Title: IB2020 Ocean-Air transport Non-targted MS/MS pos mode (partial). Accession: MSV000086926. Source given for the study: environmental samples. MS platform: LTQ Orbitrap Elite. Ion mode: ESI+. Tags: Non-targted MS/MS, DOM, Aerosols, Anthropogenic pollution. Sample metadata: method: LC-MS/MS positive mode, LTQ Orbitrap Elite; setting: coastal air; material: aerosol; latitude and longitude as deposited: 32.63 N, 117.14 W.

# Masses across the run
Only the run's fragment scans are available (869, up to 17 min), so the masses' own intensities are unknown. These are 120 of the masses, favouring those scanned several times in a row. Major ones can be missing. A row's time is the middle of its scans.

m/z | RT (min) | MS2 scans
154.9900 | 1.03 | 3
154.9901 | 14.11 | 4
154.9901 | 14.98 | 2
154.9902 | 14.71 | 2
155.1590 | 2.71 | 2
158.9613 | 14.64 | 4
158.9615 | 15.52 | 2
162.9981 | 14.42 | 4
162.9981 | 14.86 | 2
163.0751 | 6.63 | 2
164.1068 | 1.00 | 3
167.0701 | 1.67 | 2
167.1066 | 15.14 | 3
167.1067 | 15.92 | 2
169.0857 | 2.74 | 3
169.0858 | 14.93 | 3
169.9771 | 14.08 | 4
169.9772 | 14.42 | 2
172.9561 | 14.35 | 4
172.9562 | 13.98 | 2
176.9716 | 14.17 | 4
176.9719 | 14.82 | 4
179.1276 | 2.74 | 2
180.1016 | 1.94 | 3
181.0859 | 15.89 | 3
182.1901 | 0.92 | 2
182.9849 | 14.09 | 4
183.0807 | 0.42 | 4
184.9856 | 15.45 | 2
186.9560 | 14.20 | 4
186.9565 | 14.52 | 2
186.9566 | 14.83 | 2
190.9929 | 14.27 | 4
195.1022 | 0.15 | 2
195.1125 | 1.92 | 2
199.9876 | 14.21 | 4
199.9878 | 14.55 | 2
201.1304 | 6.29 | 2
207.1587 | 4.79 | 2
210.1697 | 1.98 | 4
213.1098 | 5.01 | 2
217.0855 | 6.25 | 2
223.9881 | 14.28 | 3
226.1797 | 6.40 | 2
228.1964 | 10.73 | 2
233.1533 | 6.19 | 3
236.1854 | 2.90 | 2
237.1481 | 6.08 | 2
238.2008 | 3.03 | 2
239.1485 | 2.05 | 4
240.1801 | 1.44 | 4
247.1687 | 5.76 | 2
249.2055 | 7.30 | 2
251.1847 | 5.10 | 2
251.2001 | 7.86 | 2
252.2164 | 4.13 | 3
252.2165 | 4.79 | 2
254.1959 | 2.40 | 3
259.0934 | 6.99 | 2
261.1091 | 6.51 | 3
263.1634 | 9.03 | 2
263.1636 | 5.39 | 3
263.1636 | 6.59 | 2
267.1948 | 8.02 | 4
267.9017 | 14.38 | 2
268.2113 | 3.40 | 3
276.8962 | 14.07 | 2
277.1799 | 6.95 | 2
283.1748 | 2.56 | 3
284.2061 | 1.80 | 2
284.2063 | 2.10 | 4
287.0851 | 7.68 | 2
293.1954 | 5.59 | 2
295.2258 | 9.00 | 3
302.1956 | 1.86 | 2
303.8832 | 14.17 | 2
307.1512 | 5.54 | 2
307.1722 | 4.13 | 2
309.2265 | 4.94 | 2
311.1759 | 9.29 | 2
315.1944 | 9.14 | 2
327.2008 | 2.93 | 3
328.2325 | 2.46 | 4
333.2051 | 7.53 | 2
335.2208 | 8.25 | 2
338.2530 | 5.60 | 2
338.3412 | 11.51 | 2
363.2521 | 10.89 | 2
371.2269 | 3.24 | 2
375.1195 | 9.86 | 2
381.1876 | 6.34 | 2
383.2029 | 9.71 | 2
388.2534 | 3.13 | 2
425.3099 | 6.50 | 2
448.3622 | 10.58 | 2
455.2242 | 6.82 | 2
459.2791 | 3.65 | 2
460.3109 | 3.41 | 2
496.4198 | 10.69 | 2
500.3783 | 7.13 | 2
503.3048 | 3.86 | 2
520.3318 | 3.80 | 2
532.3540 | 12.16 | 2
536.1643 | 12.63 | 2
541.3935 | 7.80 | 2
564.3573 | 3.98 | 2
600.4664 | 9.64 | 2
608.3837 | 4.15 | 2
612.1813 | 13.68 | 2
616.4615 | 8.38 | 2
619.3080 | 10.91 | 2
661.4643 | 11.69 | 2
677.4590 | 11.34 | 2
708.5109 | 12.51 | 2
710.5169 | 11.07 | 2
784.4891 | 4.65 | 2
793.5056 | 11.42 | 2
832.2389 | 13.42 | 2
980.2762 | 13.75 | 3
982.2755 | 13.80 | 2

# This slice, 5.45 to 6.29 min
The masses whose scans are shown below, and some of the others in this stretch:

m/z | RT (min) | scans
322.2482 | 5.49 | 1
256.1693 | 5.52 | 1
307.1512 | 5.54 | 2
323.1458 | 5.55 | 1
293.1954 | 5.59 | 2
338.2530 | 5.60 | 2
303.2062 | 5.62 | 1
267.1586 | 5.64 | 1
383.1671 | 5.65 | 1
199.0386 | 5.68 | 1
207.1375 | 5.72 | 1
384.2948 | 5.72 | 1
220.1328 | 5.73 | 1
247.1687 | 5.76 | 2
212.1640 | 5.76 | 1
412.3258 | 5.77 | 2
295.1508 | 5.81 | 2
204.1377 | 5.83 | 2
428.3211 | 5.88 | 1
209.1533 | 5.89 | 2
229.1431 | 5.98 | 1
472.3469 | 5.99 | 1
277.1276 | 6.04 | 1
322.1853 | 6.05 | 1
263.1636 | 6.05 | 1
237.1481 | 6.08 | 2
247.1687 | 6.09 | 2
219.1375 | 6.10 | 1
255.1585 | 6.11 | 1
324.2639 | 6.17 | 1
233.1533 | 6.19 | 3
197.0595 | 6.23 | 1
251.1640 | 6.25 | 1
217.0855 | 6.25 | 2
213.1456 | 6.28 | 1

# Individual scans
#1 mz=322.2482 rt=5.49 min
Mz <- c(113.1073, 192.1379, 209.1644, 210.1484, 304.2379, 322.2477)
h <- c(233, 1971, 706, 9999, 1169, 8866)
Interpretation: C18H32N3O2+; most likely C18H31N3O2 as [M+H]+. No structure assigned. Estimated probability 0.76.
Peak formulas, by exact mass: m/z 192.1379 C12H18NO+; m/z 209.1644 C12H21N2O+; m/z 210.1484 C12H20NO2+; m/z 304.2379 C18H30N3O+ loss of H2O; m/z 322.2477 C18H32N3O2+ precursor

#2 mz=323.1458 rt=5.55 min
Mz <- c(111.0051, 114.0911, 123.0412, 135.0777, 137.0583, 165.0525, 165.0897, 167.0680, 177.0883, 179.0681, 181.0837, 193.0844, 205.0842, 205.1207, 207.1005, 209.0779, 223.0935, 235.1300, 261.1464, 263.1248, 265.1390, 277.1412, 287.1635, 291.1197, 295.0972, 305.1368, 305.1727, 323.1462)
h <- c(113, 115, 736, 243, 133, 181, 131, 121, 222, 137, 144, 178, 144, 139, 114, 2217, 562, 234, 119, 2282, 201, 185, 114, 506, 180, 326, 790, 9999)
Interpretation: C15H24NaO6+; most likely C15H24O6 as [M+Na]+. No structure assigned. Estimated probability 0.93.
Peak formulas, by exact mass: m/z 111.0051 C3H4NaO3+; m/z 123.0412 C5H8NaO2+; m/z 135.0777 C7H12NaO+; m/z 137.0583 C8H9O2+; m/z 165.0525 C7H10NaO3+; m/z 165.0897 C10H13O2+; m/z 167.0680 C7H12NaO3+; m/z 177.0883 C9H14NaO2+; m/z 179.0681 C8H12NaO3+; m/z 181.0837 C8H14NaO3+; m/z 193.0844 C11H13O3+; m/z 205.1207 C13H17O2+; m/z 207.1005 C12H15O3+; m/z 209.0779 C9H14NaO4+; m/z 223.0935 C10H16NaO4+; m/z 235.1300 C12H20NaO3+ loss of C3H4O3; m/z 263.1248 C13H20NaO4+ loss of C2H4O2; m/z 291.1197 C14H20NaO5+ loss of CH4O; m/z 323.1462 C15H24NaO6+ precursor

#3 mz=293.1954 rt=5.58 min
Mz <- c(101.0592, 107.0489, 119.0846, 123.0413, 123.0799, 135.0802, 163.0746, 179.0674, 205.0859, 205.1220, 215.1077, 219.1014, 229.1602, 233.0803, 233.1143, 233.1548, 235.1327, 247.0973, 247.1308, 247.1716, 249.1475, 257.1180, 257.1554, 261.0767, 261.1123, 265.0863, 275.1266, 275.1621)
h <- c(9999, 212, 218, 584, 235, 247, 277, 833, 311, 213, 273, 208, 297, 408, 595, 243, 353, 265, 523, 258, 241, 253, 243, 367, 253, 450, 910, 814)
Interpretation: Ion formula C14H29O6+; adduct and structure open. Estimated probability 0.98.
Peak formulas, by exact mass: m/z 101.0592 C5H9O2+

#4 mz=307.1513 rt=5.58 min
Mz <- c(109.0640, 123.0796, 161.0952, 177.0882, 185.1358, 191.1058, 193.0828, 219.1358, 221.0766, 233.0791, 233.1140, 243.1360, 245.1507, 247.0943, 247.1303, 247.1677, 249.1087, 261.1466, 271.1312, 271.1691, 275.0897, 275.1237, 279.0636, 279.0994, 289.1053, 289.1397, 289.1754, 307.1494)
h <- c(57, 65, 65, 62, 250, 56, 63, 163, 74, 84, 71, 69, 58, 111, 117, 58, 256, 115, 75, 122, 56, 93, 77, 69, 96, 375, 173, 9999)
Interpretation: Neutral losses: H2O to 289.1397, 2 H2O to 271.1312, CH2O2 to 261.1466, C2H4O2 to 247.1303. Low-mass fragments fit 161.0952 C11H13O+, 123.0796 C8H11O+, 109.0640 C7H9O+. No formula scored well. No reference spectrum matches.

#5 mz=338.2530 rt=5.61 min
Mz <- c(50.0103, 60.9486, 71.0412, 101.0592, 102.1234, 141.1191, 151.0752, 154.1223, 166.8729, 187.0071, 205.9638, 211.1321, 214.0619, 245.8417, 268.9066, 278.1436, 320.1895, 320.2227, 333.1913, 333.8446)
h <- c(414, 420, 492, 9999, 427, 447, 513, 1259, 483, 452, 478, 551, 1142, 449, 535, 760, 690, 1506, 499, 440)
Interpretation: Best ion formula, uncertain: C16H36NO6+. Another ion of the same compound would help confirm this. Estimated probability 0.77.
Peak formulas, by exact mass: m/z 101.0592 C5H9O2+; m/z 151.0752 C9H11O2+; m/z 154.1223 C9H16NO+

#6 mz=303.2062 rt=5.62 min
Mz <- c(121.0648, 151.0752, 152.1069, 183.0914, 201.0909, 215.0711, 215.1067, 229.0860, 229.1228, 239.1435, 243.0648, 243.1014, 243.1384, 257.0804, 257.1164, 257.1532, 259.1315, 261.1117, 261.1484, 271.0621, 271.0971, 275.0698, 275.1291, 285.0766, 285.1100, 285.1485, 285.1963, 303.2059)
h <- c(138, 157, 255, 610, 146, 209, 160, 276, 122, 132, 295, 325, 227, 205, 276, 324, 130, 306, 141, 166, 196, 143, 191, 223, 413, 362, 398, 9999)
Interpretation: Neutral losses: H2O to 285.1963. Low-mass fragments fit 152.1069 C9H14NO+, 151.0752 C9H11O2+, 121.0648 C8H9O+. No formula scored well. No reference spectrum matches.

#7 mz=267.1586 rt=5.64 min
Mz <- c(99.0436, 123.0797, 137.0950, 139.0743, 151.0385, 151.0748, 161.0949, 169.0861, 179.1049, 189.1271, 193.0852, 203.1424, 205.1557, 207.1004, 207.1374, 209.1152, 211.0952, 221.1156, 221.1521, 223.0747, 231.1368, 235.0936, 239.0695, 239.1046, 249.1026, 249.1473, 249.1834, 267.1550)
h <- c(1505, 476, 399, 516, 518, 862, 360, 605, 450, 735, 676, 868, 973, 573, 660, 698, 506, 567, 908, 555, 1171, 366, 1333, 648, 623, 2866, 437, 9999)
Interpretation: Neutral losses: H2O to 249.1473, 2 H2O to 231.1368, CH2O2 to 221.1521, CH2O2 + H2O to 203.1424. Low-mass fragments fit 151.0748 C9H11O2+, 123.0797 C8H11O+, 99.0436 C5H7O2+. No formula scored well. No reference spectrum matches.

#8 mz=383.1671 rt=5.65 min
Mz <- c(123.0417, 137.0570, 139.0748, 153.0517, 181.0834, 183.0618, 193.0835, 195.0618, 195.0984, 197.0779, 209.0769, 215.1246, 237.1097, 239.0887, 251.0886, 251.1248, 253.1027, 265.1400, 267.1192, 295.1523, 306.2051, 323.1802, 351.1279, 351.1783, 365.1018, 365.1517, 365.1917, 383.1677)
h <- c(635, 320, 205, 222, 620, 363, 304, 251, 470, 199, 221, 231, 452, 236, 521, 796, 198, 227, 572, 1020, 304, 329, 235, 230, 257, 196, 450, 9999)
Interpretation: Best ion formula, uncertain: C17H28NaO8+. Another ion of the same compound would help confirm this. Estimated probability 0.66.
Peak formulas, by exact mass: m/z 123.0417 C5H8NaO2+; m/z 137.0570 C6H10NaO2+; m/z 139.0748 C8H11O2+; m/z 153.0517 C6H10NaO3+; m/z 181.0834 C8H14NaO3+; m/z 183.0618 C7H12NaO4+; m/z 193.0835 C9H14NaO3+; m/z 195.0618 C8H12NaO4+; m/z 195.0984 C9H16NaO3+; m/z 197.0779 C8H14NaO4+; m/z 209.0769 C9H14NaO4+; m/z 215.1246 C9H20NaO4+; m/z 237.1097 C11H18NaO4+; m/z 239.0887 C10H16NaO5+; m/z 251.0886 C11H16NaO5+; m/z 251.1248 C12H20NaO4+; m/z 265.1400 C13H22NaO4+; m/z 267.1192 C12H20NaO5+; m/z 295.1523 C16H23O5+; m/z 383.1677 C17H28NaO8+ precursor

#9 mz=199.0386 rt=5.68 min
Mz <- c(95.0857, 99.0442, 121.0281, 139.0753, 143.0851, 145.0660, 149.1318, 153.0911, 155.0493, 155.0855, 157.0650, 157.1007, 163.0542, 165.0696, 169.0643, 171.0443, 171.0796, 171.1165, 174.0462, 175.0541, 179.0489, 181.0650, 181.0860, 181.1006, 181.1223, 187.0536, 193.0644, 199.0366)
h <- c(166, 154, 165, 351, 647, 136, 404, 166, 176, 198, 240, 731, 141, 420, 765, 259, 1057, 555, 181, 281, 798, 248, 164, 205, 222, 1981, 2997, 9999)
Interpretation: No formula scored well. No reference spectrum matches.

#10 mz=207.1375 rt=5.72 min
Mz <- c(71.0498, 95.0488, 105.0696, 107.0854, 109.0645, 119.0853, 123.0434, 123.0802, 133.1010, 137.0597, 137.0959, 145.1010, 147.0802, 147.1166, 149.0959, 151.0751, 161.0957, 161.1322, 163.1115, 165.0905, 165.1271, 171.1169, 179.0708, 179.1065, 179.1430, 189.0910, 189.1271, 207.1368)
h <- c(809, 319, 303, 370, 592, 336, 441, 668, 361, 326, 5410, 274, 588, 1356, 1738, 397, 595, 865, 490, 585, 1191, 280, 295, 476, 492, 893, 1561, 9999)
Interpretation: Ion formula C13H19O2+; adduct and structure open. Estimated probability 0.99.
Peak formulas, by exact mass: m/z 71.0498 C4H7O+; m/z 95.0488 C6H7O+; m/z 105.0696 C8H9+; m/z 107.0854 C8H11+; m/z 109.0645 C7H9O+ loss of C6H10O; m/z 119.0853 C9H11+ loss of C4H8O2; m/z 123.0434 C7H7O2+ loss of C6H12; m/z 123.0802 C8H11O+ loss of C5H8O; m/z 133.1010 C10H13+ loss of C3H6O2; m/z 137.0597 C8H9O2+ loss of C5H10; m/z 137.0959 C9H13O+ loss of C4H6O; m/z 145.1010 C11H13+ loss of C2H6O2; m/z 147.0802 C10H11O+ loss of C3H8O; m/z 147.1166 C11H15+ loss of C2H4O2; m/z 149.0959 C10H13O+ loss of C3H6O; m/z 151.0751 C9H11O2+ loss of C4H8; m/z 161.0957 C11H13O+ loss of C2H6O; m/z 161.1322 C12H17+ loss of CH2O2; m/z 163.1115 C11H15O+ loss of C2H4O; m/z 165.0905 C10H13O2+ loss of C3H6; m/z 165.1271 C11H17O+ loss of C2H2O; m/z 171.1169 C13H15+ loss of 2 H2O; m/z 179.1065 C11H15O2+ loss of C2H4; m/z 179.1430 C12H19O+ loss of CO; m/z 189.1271 C13H17O+ loss of H2O; m/z 207.1368 C13H19O2+ precursor

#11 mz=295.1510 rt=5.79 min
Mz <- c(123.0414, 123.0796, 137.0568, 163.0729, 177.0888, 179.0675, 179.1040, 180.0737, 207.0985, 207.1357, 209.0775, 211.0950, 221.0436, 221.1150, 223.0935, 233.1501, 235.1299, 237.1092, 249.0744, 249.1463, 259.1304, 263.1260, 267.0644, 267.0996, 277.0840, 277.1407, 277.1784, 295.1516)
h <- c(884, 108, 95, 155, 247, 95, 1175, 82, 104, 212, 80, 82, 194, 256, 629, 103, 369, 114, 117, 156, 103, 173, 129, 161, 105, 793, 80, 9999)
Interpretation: Best ion formula, uncertain: C14H24NaO5+. Estimated probability 0.68.
Peak formulas, by exact mass: m/z 123.0414 C5H8NaO2+; m/z 123.0796 C8H11O+; m/z 137.0568 C6H10NaO2+; m/z 163.0729 C8H12NaO2+; m/z 177.0888 C9H14NaO2+; m/z 179.0675 C8H12NaO3+; m/z 179.1040 C9H16NaO2+; m/z 207.0985 C10H16NaO3+ loss of C4H8O2; m/z 207.1357 C11H20NaO2+ loss of C3H4O3; m/z 209.0775 C9H14NaO4+ loss of C5H10O; m/z 211.0950 C11H15O4+; m/z 221.1150 C11H18NaO3+ loss of C3H6O2; m/z 223.0935 C10H16NaO4+ loss of C4H8O; m/z 233.1501 C13H22NaO2+ loss of CH2O3; m/z 235.1299 C12H20NaO3+ loss of C2H4O2; m/z 237.1092 C11H18NaO4+ loss of C3H6O; m/z 249.1463 C13H22NaO3+ loss of CH2O2; m/z 277.1407 C14H22NaO4+ loss of H2O; m/z 295.1516 C14H24NaO5+ precursor

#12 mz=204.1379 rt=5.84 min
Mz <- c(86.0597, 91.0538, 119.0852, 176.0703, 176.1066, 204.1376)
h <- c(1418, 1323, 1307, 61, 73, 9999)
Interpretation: Ion formula C13H18NO+; adduct and structure open. Estimated probability 1.00.
Peak formulas, by exact mass: m/z 86.0597 C4H8NO+; m/z 91.0538 C7H7+; m/z 119.0852 C9H11+ loss of C4H7NO; m/z 176.1066 C11H14NO+ loss of C2H4; m/z 204.1376 C13H18NO+ precursor
Ranked candidates for C13H19NO2 [M+H-H2O]+: 4-(1-phenylpropan-2-ylamino)butanoic acid, CC(Cc1ccccc1)NCCCC(=O)O (in silico) 0.11; none of these 0.89

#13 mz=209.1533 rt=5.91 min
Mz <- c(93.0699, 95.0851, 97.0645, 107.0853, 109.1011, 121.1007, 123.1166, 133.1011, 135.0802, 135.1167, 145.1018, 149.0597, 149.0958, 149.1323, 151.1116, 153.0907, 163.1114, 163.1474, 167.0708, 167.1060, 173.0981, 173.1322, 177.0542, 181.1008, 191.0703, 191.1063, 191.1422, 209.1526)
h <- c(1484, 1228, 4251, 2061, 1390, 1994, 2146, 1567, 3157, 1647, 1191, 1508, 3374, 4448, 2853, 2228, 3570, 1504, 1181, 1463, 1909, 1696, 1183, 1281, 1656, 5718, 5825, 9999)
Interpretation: C13H21O2+; most likely C13H20O2 as [M+H]+. No structure assigned. Estimated probability 0.73.
Peak formulas, by exact mass: m/z 93.0699 C7H9+; m/z 95.0851 C7H11+; m/z 97.0645 C6H9O+; m/z 107.0853 C8H11+; m/z 109.1011 C8H13+; m/z 121.1007 C9H13+ loss of C4H8O2; m/z 123.1166 C9H15+ loss of C4H6O2; m/z 133.1011 C10H13+ loss of C3H8O2; m/z 135.0802 C9H11O+ loss of C4H10O; m/z 135.1167 C10H15+ loss of C3H6O2; m/z 149.0958 C10H13O+ loss of C3H8O; m/z 149.1323 C11H17+ loss of C2H4O2; m/z 151.1116 C10H15O+ loss of C3H6O; m/z 153.0907 C9H13O2+ loss of C4H8; m/z 163.1114 C11H15O+ loss of C2H6O; m/z 163.1474 C12H19+ loss of CH2O2; m/z 167.1060 C10H15O2+ loss of C3H6; m/z 173.1322 C13H17+ loss of 2 H2O; m/z 191.1422 C13H19O+ loss of H2O; m/z 209.1526 C13H21O2+ precursor

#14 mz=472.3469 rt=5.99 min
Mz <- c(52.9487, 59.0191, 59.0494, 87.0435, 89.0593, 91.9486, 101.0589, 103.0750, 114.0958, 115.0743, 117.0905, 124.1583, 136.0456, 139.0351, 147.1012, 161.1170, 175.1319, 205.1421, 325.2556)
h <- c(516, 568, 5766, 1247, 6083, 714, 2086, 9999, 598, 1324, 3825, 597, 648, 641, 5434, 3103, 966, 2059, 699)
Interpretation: C22H50NO9+; most likely C22H46O9 as [M+NH4]+. No structure assigned. Estimated probability 0.93. Likely class: Organooxygen compounds.
Peak formulas, by exact mass: m/z 59.0494 C3H7O+; m/z 87.0435 C4H7O2+; m/z 89.0593 C4H9O2+; m/z 101.0589 C5H9O2+; m/z 103.0750 C5H11O2+; m/z 115.0743 C6H11O2+; m/z 117.0905 C6H13O2+; m/z 147.1012 C7H15O3+; m/z 161.1170 C8H17O3+; m/z 175.1319 C9H19O3+; m/z 205.1421 C10H21O4+

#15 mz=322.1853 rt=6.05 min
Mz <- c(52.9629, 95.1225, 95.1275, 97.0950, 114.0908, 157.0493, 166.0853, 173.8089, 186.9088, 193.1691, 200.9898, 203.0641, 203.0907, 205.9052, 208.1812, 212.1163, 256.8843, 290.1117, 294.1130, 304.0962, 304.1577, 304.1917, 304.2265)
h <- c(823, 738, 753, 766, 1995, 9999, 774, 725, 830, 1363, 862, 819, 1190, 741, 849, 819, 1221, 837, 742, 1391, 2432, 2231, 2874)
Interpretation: Low-mass fragments fit 114.0908 C6H12NO+. No formula scored well. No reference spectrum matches.

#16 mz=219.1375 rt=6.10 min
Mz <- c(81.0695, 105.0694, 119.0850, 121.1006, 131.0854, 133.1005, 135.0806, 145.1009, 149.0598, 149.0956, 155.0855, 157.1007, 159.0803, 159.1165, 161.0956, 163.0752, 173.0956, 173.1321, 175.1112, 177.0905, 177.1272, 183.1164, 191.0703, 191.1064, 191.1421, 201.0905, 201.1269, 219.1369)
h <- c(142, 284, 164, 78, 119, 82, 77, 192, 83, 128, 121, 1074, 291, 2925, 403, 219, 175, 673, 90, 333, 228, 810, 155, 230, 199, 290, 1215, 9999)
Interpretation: Ion formula C14H19O2+; adduct and structure open. Estimated probability 1.00.
Peak formulas, by exact mass: m/z 81.0695 C6H9+; m/z 105.0694 C8H9+; m/z 119.0850 C9H11+; m/z 131.0854 C10H11+ loss of C4H8O2; m/z 145.1009 C11H13+ loss of C3H6O2; m/z 149.0956 C10H13O+ loss of C4H6O; m/z 155.0855 C12H11+; m/z 157.1007 C12H13+ loss of C2H6O2; m/z 159.0803 C11H11O+ loss of C3H8O; m/z 159.1165 C12H15+ loss of C2H4O2; m/z 161.0956 C11H13O+ loss of C3H6O; m/z 163.0752 C10H11O2+ loss of C4H8; m/z 173.0956 C12H13O+ loss of C2H6O; m/z 173.1321 C13H17+ loss of CH2O2; m/z 177.0905 C11H13O2+ loss of C3H6; m/z 177.1272 C12H17O+ loss of C2H2O; m/z 183.1164 C14H15+ loss of 2 H2O; m/z 191.1064 C12H15O2+ loss of C2H4; m/z 191.1421 C13H19O+ loss of CO; m/z 201.1269 C14H17O+ loss of H2O; m/z 219.1369 C14H19O2+ precursor

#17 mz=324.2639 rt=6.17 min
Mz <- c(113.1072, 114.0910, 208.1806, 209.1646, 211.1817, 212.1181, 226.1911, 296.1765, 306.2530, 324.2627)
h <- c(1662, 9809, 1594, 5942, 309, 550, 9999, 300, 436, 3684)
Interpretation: C18H34N3O2+; most likely C18H33N3O2 as [M+H]+. No structure assigned. Estimated probability 0.76.
Peak formulas, by exact mass: m/z 113.1072 C6H13N2+; m/z 114.0910 C6H12NO+; m/z 208.1806 C12H22N3+; m/z 209.1646 C12H21N2O+; m/z 226.1911 C12H24N3O+ loss of C6H10O; m/z 306.2530 C18H32N3O+ loss of H2O; m/z 324.2627 C18H34N3O2+ precursor
Ranked candidates for C18H33N3O2 [M+H]+: CCCCCC(=O)NCCCCCC(=O)NCCCCCC#N (in silico) 0.10; none of these 0.90

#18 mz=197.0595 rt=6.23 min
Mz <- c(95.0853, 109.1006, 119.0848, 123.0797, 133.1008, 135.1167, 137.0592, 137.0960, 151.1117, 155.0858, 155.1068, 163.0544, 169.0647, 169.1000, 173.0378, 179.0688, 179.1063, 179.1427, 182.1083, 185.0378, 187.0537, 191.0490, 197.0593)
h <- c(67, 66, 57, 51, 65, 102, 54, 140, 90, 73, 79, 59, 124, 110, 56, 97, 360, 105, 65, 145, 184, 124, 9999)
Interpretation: Neutral losses: CO to 169.0647. Low-mass fragments fit 123.0797 C8H11O+, 119.0848 C9H11+. No formula scored well. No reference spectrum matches.

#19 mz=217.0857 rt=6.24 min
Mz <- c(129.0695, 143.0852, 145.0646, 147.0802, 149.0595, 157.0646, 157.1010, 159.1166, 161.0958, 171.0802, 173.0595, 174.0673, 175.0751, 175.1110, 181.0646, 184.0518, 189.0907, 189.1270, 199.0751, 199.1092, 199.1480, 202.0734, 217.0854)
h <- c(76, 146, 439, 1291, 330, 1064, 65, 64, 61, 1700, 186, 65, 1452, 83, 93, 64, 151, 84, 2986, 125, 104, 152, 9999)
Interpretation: Ion formula C13H13O3+; adduct and structure open. Estimated probability 1.00.
Peak formulas, by exact mass: m/z 143.0852 C11H11+ loss of C2H2O3; m/z 145.0646 C10H9O+ loss of C3H4O2; m/z 147.0802 C10H11O+ loss of C3H2O2; m/z 149.0595 C9H9O2+ loss of C4H4O; m/z 157.0646 C11H9O+ loss of C2H4O2; m/z 171.0802 C12H11O+ loss of CH2O2; m/z 173.0595 C11H9O2+ loss of C2H4O; m/z 175.0751 C11H11O2+ loss of C2H2O; m/z 189.0907 C12H13O2+ loss of CO; m/z 199.0751 C13H11O2+ loss of H2O; m/z 217.0854 C13H13O3+ precursor

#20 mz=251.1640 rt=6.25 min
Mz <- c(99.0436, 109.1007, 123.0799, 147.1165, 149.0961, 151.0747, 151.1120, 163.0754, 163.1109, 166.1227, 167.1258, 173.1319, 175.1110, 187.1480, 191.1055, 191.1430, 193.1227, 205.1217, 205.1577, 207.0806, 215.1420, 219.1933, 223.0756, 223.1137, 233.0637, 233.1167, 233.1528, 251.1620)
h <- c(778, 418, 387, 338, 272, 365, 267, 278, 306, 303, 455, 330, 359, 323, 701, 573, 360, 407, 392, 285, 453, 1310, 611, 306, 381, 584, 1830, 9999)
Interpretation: C15H23O3+; most likely C15H22O3 as [M+H]+. No structure assigned. Estimated probability 0.94.
Peak formulas, by exact mass: m/z 99.0436 C5H7O2+; m/z 109.1007 C8H13+; m/z 123.0799 C8H11O+; m/z 147.1165 C11H15+; m/z 149.0961 C10H13O+; m/z 151.0747 C9H11O2+; m/z 151.1120 C10H15O+; m/z 163.0754 C10H11O2+ loss of C5H12O; m/z 163.1109 C11H15O+ loss of C4H8O2; m/z 173.1319 C13H17+ loss of C2H6O3; m/z 175.1110 C12H15O+ loss of C3H8O2; m/z 187.1480 C14H19+ loss of CH2O2 + H2O; m/z 191.1055 C12H15O2+ loss of C3H8O; m/z 191.1430 C13H19O+ loss of C2H4O2; m/z 193.1227 C12H17O2+ loss of C3H6O; m/z 205.1217 C13H17O2+ loss of C2H6O; m/z 205.1577 C14H21O+ loss of CH2O2; m/z 215.1420 C15H19O+ loss of 2 H2O; m/z 233.1528 C15H21O2+ loss of H2O; m/z 251.1620 C15H23O3+ precursor

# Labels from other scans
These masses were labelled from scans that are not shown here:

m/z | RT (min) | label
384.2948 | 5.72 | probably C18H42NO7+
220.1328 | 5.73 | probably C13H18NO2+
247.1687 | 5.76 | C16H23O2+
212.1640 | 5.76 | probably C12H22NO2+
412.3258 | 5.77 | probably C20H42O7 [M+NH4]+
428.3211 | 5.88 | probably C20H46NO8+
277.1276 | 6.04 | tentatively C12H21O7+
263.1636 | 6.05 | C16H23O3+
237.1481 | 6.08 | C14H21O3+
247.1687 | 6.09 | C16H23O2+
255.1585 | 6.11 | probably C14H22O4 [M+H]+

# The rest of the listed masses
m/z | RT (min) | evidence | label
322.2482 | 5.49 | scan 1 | probably C18H31N3O2 [M+H]+
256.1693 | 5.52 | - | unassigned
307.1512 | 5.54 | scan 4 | unassigned
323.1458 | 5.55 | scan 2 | probably C15H24O6 [M+Na]+
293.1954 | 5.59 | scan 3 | C14H29O6+
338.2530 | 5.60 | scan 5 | tentatively C16H36NO6+
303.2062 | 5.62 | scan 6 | unassigned
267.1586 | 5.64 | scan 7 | unassigned
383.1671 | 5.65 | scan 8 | tentatively C17H28NaO8+
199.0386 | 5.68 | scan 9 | unassigned
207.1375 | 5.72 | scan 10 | C13H19O2+
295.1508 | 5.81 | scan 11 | tentatively C14H24NaO5+
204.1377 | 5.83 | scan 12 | C13H18NO+
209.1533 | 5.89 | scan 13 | probably C13H20O2 [M+H]+
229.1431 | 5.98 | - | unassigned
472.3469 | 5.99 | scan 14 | probably C22H46O9 [M+NH4]+
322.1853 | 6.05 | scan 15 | unassigned
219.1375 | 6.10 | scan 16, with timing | probably [M+H-2H2O]+ of the molecule that gives 255.1585 (C14H22O4)
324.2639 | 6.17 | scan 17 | probably C18H33N3O2 [M+H]+
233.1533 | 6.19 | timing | probably [M+H-H2O]+ of the molecule that gives 251.1640 (C15H22O3)
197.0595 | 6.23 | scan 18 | unassigned
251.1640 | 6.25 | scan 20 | probably C15H22O3 [M+H]+
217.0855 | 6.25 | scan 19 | C13H13O3+
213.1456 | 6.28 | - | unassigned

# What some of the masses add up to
- At 6.11 min, 2 masses probably come from one molecule, C14H22O4: 255.1585 [M+H]+ and 219.1375 [M+H-2H2O]+.
- At 6.25 min, 2 masses probably come from one molecule, C15H22O3: 251.1640 [M+H]+ and 233.1533 [M+H-H2O]+.